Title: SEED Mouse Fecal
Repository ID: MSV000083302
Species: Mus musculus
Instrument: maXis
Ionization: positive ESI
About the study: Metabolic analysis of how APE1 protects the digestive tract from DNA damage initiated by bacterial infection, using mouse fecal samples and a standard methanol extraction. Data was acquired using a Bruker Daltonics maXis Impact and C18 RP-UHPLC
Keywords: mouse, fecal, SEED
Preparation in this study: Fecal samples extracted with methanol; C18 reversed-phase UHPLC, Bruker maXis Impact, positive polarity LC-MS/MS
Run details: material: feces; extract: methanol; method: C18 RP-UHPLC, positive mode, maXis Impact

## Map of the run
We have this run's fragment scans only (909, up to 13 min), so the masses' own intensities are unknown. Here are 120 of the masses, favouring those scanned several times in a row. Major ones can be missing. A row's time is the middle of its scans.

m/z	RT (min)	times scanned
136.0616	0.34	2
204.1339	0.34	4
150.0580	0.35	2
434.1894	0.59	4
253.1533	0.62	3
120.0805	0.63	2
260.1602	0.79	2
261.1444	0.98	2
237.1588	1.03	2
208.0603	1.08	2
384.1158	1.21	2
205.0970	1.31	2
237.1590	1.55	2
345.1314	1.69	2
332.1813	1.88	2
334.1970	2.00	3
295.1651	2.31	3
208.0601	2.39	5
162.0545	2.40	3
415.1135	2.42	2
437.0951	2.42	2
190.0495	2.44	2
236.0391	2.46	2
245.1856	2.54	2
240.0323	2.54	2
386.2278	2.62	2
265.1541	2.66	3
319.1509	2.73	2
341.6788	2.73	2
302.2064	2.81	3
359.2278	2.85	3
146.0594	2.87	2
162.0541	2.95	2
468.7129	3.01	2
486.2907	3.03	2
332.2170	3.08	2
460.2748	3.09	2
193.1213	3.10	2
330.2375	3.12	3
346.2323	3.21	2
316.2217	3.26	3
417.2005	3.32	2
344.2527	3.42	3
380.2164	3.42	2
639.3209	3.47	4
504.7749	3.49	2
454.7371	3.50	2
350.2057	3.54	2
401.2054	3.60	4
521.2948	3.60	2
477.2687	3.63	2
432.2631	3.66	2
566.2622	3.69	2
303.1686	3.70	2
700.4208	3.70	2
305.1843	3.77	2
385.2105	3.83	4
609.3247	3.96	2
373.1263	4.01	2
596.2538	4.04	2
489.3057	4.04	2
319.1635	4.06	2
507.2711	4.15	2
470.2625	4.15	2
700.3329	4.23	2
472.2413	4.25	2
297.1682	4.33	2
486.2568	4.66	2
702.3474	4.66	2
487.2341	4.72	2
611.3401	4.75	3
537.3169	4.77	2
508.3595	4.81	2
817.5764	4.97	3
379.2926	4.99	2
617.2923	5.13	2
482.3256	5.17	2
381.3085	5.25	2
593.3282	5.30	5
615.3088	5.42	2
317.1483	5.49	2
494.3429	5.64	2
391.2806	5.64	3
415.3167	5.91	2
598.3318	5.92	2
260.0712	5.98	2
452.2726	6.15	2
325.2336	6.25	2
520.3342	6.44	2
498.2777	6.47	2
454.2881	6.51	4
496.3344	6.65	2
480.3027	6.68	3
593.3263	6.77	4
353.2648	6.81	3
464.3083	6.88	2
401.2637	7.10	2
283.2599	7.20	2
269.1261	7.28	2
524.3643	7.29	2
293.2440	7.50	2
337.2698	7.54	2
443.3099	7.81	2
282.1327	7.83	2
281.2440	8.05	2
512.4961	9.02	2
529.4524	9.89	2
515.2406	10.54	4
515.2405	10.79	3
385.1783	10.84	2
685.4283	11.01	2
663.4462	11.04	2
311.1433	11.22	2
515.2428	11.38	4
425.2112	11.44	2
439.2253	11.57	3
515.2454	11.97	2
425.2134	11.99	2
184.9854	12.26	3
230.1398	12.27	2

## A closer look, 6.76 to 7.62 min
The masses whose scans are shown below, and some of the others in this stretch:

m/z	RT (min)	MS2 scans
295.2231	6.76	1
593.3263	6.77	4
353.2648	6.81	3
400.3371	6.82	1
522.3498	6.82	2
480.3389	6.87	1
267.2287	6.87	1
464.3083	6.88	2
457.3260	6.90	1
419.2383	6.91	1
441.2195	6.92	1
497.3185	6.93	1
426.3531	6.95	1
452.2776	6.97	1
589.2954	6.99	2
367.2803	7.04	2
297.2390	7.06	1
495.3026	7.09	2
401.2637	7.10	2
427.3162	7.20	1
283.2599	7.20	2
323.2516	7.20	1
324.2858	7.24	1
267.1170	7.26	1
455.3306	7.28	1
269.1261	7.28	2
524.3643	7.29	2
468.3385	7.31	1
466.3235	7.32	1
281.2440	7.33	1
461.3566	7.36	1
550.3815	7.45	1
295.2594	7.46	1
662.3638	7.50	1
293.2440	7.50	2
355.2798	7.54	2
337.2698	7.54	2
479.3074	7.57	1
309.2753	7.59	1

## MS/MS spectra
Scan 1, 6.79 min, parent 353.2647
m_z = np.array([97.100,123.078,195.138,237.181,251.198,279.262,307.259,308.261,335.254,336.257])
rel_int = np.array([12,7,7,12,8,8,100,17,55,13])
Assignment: Likely formula C21H36O4 ([M+H]+, ion C21H37O4+). Confidence 0.95.
Annotated peaks:
  97.100: C7H13+
  195.138: C12H19O2+
  237.181: C15H25O2+
  251.198: C16H27O2+
  307.259: C20H35O2+ (loss of CH2O2)
  335.254: C21H35O3+ (loss of H2O)

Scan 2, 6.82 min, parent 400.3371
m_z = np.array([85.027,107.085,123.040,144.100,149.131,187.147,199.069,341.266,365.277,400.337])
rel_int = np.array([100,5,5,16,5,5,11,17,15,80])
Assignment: Ion formula probably C23H46NO4+. Confidence 0.84.
Annotated peaks:
  85.027: C4H5O2+
  107.085: C8H11+
  144.100: C7H14NO2+
  149.131: C11H17+
  187.147: C14H19+
  341.266: C20H37O4+ (loss of C3H9N)
  400.337: C23H46NO4+ (precursor)

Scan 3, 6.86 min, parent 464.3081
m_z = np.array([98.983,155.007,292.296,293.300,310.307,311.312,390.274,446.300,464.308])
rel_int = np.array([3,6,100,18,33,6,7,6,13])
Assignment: Probably LPE O-18:2, C23H46NO6P, as [M+H]+. A better scan would help confirm this. Confidence 0.70.
Annotated peaks:
  292.296: C20H38N+
  310.307: C20H40NO+
  390.274: C20H41NO4P+ (loss of C3H6O2)
  446.300: C23H45NO5P+ (loss of H2O)
  464.308: C23H47NO6P+ (precursor)

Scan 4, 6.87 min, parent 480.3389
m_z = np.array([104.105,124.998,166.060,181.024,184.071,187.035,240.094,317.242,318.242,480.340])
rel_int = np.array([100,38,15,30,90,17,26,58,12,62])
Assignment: Likely formula C24H50NO6P ([M+H]+, ion C24H51NO6P+). Confidence 0.94. Likely class: Glycerophospholipids.
Annotated peaks:
  104.105: C5H14NO+
  124.998: C2H6O4P+
  181.024: C5H10O5P+
  184.071: C5H15NO4P+
  187.035: C4H12O6P+
  480.340: C24H51NO6P+ (precursor)

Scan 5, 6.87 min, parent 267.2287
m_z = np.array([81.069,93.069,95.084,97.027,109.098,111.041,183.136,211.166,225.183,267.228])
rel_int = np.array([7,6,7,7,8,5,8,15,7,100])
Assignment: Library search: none. No confident formula. Neutral losses: C3H6 to 225.183, C4H8 to 211.166.

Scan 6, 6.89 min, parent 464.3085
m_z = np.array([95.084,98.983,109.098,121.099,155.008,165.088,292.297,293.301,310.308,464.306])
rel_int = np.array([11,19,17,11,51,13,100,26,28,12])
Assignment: Tentatively the lipid LPE O-18:2 (C23H46NO6P, [M+H]+). Confidence 0.59.
Annotated peaks:
  95.084: C7H11+
  98.983: H4O4P+
  121.099: C9H13+
  155.008: C3H8O5P+
  165.088: C10H13O2+
  292.297: C20H38N+
  310.308: C20H40NO+
  464.306: C23H47NO6P+ (precursor)

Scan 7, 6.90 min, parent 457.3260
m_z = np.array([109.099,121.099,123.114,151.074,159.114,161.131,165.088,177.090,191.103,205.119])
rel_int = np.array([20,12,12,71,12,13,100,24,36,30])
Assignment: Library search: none. Candidate ion formulas, none certain: C24H45N2O6+, score 0.19.

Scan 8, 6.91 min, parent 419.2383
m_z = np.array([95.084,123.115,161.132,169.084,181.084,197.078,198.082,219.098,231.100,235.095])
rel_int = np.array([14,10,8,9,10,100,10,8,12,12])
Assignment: Composition C24H35O6+; not identified further. Confidence 0.99. Likely class: Prenol lipids.
Annotated peaks:
  95.084: C7H11+
  123.115: C9H15+
  161.132: C12H17+
  169.084: C9H13O3+
  181.084: C10H13O3+
  197.078: C10H13O4+
  219.098: C13H15O3+
  231.100: C14H15O3+
  235.095: C13H15O4+

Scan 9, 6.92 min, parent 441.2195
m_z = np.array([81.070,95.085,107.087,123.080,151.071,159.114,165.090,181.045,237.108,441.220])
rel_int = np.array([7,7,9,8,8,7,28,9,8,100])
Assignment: Ion formula probably C24H34NaO6+. A better scan would help confirm this. Confidence 0.87.
Annotated peaks:
  81.070: C6H9+
  95.085: C7H11+
  123.080: C8H11O+
  151.071: C7H12NaO2+
  165.090: C10H13O2+
  181.045: C7H10NaO4+
  237.108: C11H18NaO4+
  441.220: C24H34NaO6+ (precursor)

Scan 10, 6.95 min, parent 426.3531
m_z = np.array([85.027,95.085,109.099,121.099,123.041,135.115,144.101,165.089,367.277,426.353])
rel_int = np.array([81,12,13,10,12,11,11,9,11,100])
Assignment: acylcarnitine; CAR 18:1; C25H47NO4; [M+H]+.
Annotated peaks:
  85.027: C4H5O2+
  95.085: C7H11+
  109.099: C8H13+
  121.099: C9H13+
  135.115: C10H15+
  144.101: C7H14NO2+
  165.089: C10H13O2+
  426.353: C25H48NO4+ (precursor)

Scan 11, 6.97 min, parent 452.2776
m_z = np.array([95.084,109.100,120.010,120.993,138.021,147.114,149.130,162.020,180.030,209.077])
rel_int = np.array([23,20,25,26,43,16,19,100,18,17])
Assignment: [M+H]+ of C25H41NO4S; best candidate, uncertain: CC(=O)NC(CS(=O)CC=C(C)CCC=C(C)CCC=C(C)CCC=C(C)C)C(=O)O. Confidence 0.53.
Annotated peaks:
  95.084: C7H11+
  109.100: C8H13+
  120.010: C3H6NO2S+
  138.021: C3H8NO3S+
  149.130: C11H17+
  162.020: C5H8NO3S+
Ranked candidates for C25H41NO4S [M+H]+:
  0.53 CC(=O)NC(CS(=O)CC=C(C)CCC=C(C)CCC=C(C)CCC=C(C)C)C(=O)O
  0.47 other

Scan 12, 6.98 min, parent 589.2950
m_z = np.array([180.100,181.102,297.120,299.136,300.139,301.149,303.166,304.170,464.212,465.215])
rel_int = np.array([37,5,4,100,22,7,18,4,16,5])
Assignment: [M+H]+ of C33H40N4O6; a weak lead is C=CC1=C(C)C(Cc2[nH]c(Cc3[nH]c(C=C4NC(=O)C(C)=C4CC)c(C)c3CCC(=O)O)c(CCC(=O)O)c2C)NC1=O or something close to it. Confidence 0.51.
Annotated peaks:
  180.100: C10H14NO2+
  464.212: C26H30N3O5+

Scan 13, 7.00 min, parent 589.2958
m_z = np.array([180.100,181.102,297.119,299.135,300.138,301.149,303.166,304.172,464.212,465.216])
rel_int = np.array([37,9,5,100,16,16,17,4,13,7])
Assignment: Likely formula C33H40N4O6 ([M+H]+, ion C33H41N4O6+). Confidence 0.81. Likely class: Tetrapyrroles and derivatives.
Annotated peaks:
  301.149: C12H21N4O5+
  464.212: C26H30N3O5+
  465.216: C30H29N2O3+
Ranked candidates for C33H40N4O6 [M+H]+:
  0.22 C=CC1=C(C)C(Cc2[nH]c(Cc3[nH]c(CC4NC(=O)C(C)=C4C=C)c(C)c3CCC(=O)O)c(CCC(=O)O)c2C)NC1=O
  0.78 other

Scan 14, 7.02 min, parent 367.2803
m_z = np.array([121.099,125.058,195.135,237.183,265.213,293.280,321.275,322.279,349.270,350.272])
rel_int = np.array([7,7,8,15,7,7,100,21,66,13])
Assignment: Likely formula C22H38O4 ([M+H]+, ion C22H39O4+). Confidence 0.94.
Annotated peaks:
  121.099: C9H13+
  125.058: C7H9O2+
  195.135: C12H19O2+
  237.183: C15H25O2+
  265.213: C17H29O2+
  293.280: C20H37O+ (loss of C2H2O3)
  321.275: C21H37O2+ (loss of CH2O2)
  349.270: C22H37O3+ (loss of H2O)

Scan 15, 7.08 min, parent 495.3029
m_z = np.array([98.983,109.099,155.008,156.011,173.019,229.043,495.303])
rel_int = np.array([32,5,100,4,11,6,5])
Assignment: Likely formula C24H47O8P ([M+H]+, ion C24H48O8P+). Confidence 0.98.
Annotated peaks:
  98.983: H4O4P+
  109.099: C8H13+
  155.008: C3H8O5P+
  173.019: C3H10O6P+
  229.043: C6H14O7P+
  495.303: C24H48O8P+ (precursor)

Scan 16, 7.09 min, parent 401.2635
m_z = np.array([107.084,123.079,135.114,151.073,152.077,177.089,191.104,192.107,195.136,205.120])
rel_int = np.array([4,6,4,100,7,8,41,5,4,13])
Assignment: [M+H]+ of C25H36O4; best candidate, uncertain: 11'-carboxy-gamma-tocotrienol, CC(=CCCC1(C)CCc2cc(O)c(C)c(C)c2O1)CCC=C(C)CCC(=O)O. Confidence 0.56. Likely class: Prenol lipids.
Annotated peaks:
  107.084: C8H11+
  123.079: C8H11O+
  151.073: C9H11O2+
  177.089: C11H13O2+
  191.104: C12H15O2+
  195.136: C12H19O2+
  205.120: C13H17O2+
Ranked candidates for C25H36O4 [M+H]+:
  0.56 11'-carboxy-gamma-tocotrienol, CC(=CCCC1(C)CCc2cc(O)c(C)c(C)c2O1)CCC=C(C)CCC(=O)O
  0.44 other

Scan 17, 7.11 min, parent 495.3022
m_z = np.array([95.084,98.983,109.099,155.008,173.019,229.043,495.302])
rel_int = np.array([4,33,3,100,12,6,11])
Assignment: Likely formula C24H47O8P ([M+H]+, ion C24H48O8P+). Confidence 0.97.
Annotated peaks:
  98.983: H4O4P+
  155.008: C3H8O5P+
  173.019: C3H10O6P+
  229.043: C6H14O7P+
  495.302: C24H48O8P+ (precursor)

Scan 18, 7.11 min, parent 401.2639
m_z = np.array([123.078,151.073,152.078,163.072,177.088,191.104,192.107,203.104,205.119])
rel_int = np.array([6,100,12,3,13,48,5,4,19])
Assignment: [M+H]+ of C25H36O4; best candidate, uncertain: 11'-carboxy-gamma-tocotrienol, CC(=CCCC1(C)CCc2cc(O)c(C)c(C)c2O1)CCC=C(C)CCC(=O)O. Confidence 0.57. Likely class: Prenol lipids.
Annotated peaks:
  123.078: C8H11O+
  151.073: C9H11O2+
  177.088: C11H13O2+
  191.104: C12H15O2+
  205.119: C13H17O2+
Ranked candidates for C25H36O4 [M+H]+:
  0.57 11'-carboxy-gamma-tocotrienol, CC(=CCCC1(C)CCc2cc(O)c(C)c(C)c2O1)CCC=C(C)CCC(=O)O
  0.43 other

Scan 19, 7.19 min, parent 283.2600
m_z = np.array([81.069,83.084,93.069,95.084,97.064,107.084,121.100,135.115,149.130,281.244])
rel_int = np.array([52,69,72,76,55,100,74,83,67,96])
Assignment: Composition C18H35O2+; not identified further. Confidence 1.00.
Annotated peaks:
  81.069: C6H9+
  83.084: C6H11+
  93.069: C7H9+
  95.084: C7H11+
  97.064: C6H9O+
  107.084: C8H11+
  121.100: C9H13+
  135.115: C10H15+
  149.130: C11H17+

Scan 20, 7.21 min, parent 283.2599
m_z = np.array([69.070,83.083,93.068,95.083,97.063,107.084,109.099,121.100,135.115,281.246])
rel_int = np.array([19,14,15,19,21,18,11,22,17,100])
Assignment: Composition C18H35O2+; not identified further. Confidence 1.00.
Annotated peaks:
  69.070: C5H9+
  93.068: C7H9+
  95.083: C7H11+
  97.063: C6H9O+
  107.084: C8H11+
  109.099: C8H13+
  121.100: C9H13+
  135.115: C10H15+

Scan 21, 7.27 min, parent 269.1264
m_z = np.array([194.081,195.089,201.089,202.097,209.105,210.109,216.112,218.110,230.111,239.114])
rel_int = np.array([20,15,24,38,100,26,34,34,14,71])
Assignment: Best formula C16H16N2O2 as [M+H]+; not identified further.
Annotated peaks:
  195.089: C13H11N2+ (loss of C3H6O2)
  201.089: C13H13O2+ (loss of C3H4N2)
  209.105: C14H13N2+ (loss of C2H4O2)
  239.114: C15H15N2O+ (loss of CH2O)

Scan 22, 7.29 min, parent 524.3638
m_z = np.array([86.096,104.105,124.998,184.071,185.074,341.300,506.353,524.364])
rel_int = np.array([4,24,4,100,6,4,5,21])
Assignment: Composition C26H55NO7P+; not identified further. Confidence 1.00.
Annotated peaks:
  86.096: C5H12N+
  104.105: C5H14NO+
  124.998: C2H6O4P+
  184.071: C5H15NO4P+
  341.300: C21H41O3+
  506.353: C26H53NO6P+ (loss of H2O)
  524.364: C26H55NO7P+ (precursor)

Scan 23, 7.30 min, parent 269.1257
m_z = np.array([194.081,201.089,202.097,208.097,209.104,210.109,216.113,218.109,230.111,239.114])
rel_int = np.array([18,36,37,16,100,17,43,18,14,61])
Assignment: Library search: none. Candidate ion formulas, none certain: C16H17N2O2+, score 0.41. Neutral losses: CH2O to 239.114, C2H4O2 to 209.104.

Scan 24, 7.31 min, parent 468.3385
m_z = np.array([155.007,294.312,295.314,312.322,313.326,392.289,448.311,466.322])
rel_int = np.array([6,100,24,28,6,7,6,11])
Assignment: Tentatively the lipid LPE O-18:1 (C23H48NO6P, [M+H]+). The selected precursor is its M+2 isotope peak. Confidence 0.62.

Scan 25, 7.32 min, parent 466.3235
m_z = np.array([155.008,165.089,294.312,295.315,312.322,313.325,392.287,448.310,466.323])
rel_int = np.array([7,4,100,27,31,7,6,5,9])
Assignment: Likely formula C23H48NO6P ([M+H]+, ion C23H49NO6P+). Confidence 0.97.
Annotated peaks:
  155.008: C3H8O5P+
  294.312: C20H40N+
  312.322: C20H42NO+
  392.287: C20H43NO4P+ (loss of C3H6O2)
  448.310: C23H47NO5P+ (loss of H2O)
  466.323: C23H49NO6P+ (precursor)
Ranked candidates for C23H48NO6P [M+H]+:
  0.09 CCCCCCCCC=CCCCCCCCCNCCOP(=O)(O)OCC(O)CO (in silico)
  0.91 other

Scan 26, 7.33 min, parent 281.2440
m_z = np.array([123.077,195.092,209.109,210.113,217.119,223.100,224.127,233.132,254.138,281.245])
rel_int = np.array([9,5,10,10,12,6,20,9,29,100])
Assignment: Ion formula probably C18H33O2+. A better scan would help confirm this.

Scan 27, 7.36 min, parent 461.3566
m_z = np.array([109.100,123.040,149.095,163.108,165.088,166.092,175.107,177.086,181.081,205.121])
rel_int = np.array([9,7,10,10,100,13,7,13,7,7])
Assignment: Ion formula probably C29H49O4+. A better scan would help confirm this. Confidence 0.81.
Annotated peaks:
  109.100: C8H13+
  149.095: C10H13O+
  165.088: C10H13O2+
  205.121: C13H17O2+
Ranked candidates for C29H48O4 [M+H]+:
  0.29 13'-carboxy-alpha-tocopherol, Cc1c(C)c2c(c(C)c1O)CCC(C)(CCCC(C)CCCC(C)CCCC(C)C(=O)O)O2
  0.71 other

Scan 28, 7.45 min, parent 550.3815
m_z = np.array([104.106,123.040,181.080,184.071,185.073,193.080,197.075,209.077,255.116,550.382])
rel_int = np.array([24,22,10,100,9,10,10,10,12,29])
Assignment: lysophosphatidylcholine; LPC 20:1; C28H56NO7P; [M+H]+.
Annotated peaks:
  104.106: C5H14NO+
  184.071: C5H15NO4P+
  550.382: C28H57NO7P+ (precursor)

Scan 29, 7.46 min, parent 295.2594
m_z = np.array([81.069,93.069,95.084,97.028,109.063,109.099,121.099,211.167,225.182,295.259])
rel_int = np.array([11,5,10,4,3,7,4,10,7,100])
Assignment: Ion formula probably C19H35O2+. A better scan would help confirm this. Confidence 0.75.
Annotated peaks:
  81.069: C6H9+
  93.069: C7H9+
  95.084: C7H11+
  97.028: C5H5O2+
  109.063: C7H9O+
  109.099: C8H13+
  121.099: C9H13+
  211.167: C13H23O2+ (loss of C6H12)
  225.182: C14H25O2+ (loss of C5H10)
  295.259: C19H35O2+ (precursor)

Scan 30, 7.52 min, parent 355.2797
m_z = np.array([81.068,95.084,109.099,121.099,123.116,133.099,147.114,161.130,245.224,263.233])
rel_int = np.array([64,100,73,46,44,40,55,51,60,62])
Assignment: Likely formula C21H38O4 ([M+H]+, ion C21H39O4+). Confidence 0.95.
Annotated peaks:
  81.068: C6H9+
  95.084: C7H11+
  109.099: C8H13+
  121.099: C9H13+
  123.116: C9H15+
  133.099: C10H13+
  147.114: C11H15+
  161.130: C12H17+
  245.224: C18H29+
  263.233: C18H31O+ (loss of C3H8O3)

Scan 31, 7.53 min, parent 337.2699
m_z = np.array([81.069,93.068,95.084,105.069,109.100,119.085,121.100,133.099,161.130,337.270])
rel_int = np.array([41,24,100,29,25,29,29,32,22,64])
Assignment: Appears at about the same time as scan 30, and together they fit one molecule, C21H38O4, as [M+H]+ there and [M+H-H2O]+ here. Tentatively the lipid MG 18:2 (C21H38O4, [M+H-H2O]+). Confidence 0.56.
Annotated peaks:
  81.069: C6H9+
  93.068: C7H9+
  95.084: C7H11+
  105.069: C8H9+
  109.100: C8H13+
  119.085: C9H11+
  121.100: C9H13+
  133.099: C10H13+
  161.130: C12H17+
  337.270: C21H37O3+ (precursor)

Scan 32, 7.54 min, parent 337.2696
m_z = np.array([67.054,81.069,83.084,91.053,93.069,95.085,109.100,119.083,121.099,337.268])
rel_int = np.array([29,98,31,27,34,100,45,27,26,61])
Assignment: Elutes with scan 30, and the two masses fit one molecule, C21H38O4, as [M+H]+ there and [M+H-H2O]+ here. Tentatively the lipid MG 18:2 (C21H38O4, [M+H-H2O]+). Confidence 0.56.
Annotated peaks:
  67.054: C5H7+
  81.069: C6H9+
  83.084: C6H11+
  91.053: C7H7+
  93.069: C7H9+
  95.085: C7H11+
  109.100: C8H13+
  119.083: C9H11+
  121.099: C9H13+
  337.268: C21H37O3+ (precursor)

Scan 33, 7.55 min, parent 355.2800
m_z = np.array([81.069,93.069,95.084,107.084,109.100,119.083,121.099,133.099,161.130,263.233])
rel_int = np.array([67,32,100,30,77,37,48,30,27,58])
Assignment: Comes out with scan 31, and the two masses fit one molecule, C21H38O4, as [M+H-H2O]+ there and [M+H]+ here. So this ion is probably C21H39O4+.
Annotated peaks:
  81.069: C6H9+
  93.069: C7H9+
  95.084: C7H11+
  107.084: C8H11+
  109.100: C8H13+
  119.083: C9H11+
  121.099: C9H13+
  133.099: C10H13+
  161.130: C12H17+
  263.233: C18H31O+ (loss of C3H8O3)

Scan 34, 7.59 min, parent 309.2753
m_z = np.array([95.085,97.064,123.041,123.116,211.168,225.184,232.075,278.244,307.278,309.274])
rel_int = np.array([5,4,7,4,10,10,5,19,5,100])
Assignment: Ion formula probably C20H37O2+. A better scan would help confirm this.

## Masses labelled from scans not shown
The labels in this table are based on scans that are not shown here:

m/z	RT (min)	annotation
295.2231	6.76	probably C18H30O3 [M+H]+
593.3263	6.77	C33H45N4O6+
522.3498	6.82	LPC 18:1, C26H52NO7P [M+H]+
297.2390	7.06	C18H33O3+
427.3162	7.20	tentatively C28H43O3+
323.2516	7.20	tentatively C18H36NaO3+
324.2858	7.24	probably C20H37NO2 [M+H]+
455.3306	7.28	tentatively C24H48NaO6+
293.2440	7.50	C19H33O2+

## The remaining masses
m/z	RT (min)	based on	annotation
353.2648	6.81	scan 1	probably C21H36O4 [M+H]+
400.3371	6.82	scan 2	tentatively C23H46NO4+
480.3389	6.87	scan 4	probably C24H50NO6P [M+H]+
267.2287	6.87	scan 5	unknown
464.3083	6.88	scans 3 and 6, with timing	likely LPE O-18:2, C23H46NO6P [M+H]+, though it may just be [M+K]+ of the molecule that gives 426.3531 (CAR 18:1)
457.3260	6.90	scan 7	unknown
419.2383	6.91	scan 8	C24H35O6+
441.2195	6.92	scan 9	tentatively C24H34NaO6+
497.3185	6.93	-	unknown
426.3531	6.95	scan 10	CAR 18:1, C25H47NO4 [M+H]+
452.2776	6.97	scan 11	tentatively CC(=O)NC(CS(=O)CC=C(C)CCC=C(C)CCC=C(C)CCC=C(C)C)C(=O)O, C25H41NO4S [M+H]+
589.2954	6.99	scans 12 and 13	tentatively C=CC1=C(C)C(Cc2[nH]c(Cc3[nH]c(C=C4NC(=O)C(C)=C4CC)c(C)c3CCC(=O)O)c(CCC(=O)O)c2C)NC1=O or an isomer, C33H40N4O6 [M+H]+
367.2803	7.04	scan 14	probably C22H38O4 [M+H]+
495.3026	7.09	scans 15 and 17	probably C24H47O8P [M+H]+
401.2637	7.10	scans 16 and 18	tentatively 11'-carboxy-gamma-tocotrienol, C25H36O4 [M+H]+
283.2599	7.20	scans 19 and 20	C18H35O2+
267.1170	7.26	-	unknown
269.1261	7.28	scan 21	probably C16H16N2O2 [M+H]+
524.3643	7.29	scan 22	C26H55NO7P+
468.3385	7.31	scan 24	perhaps an isotope peak of C23H49NO6P+
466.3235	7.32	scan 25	probably C23H48NO6P [M+H]+
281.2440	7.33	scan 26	tentatively C18H33O2+
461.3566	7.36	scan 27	tentatively C29H49O4+
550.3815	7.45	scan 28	LPC 20:1, C28H56NO7P [M+H]+
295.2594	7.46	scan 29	tentatively C19H35O2+
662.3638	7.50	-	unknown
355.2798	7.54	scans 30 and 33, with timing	probably [M+H]+ of the molecule that gives 337.2698 (tentatively MG 18:2)
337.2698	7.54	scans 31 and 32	tentatively MG 18:2, C21H38O4 [M+H-H2O]+
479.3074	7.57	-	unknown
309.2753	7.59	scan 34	tentatively C20H37O2+

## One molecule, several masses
- At 7.54 min, 2 masses probably come from one molecule, tentatively MG 18:2 (C21H38O4): 337.2698 [M+H-H2O]+ and 355.2798 [M+H]+.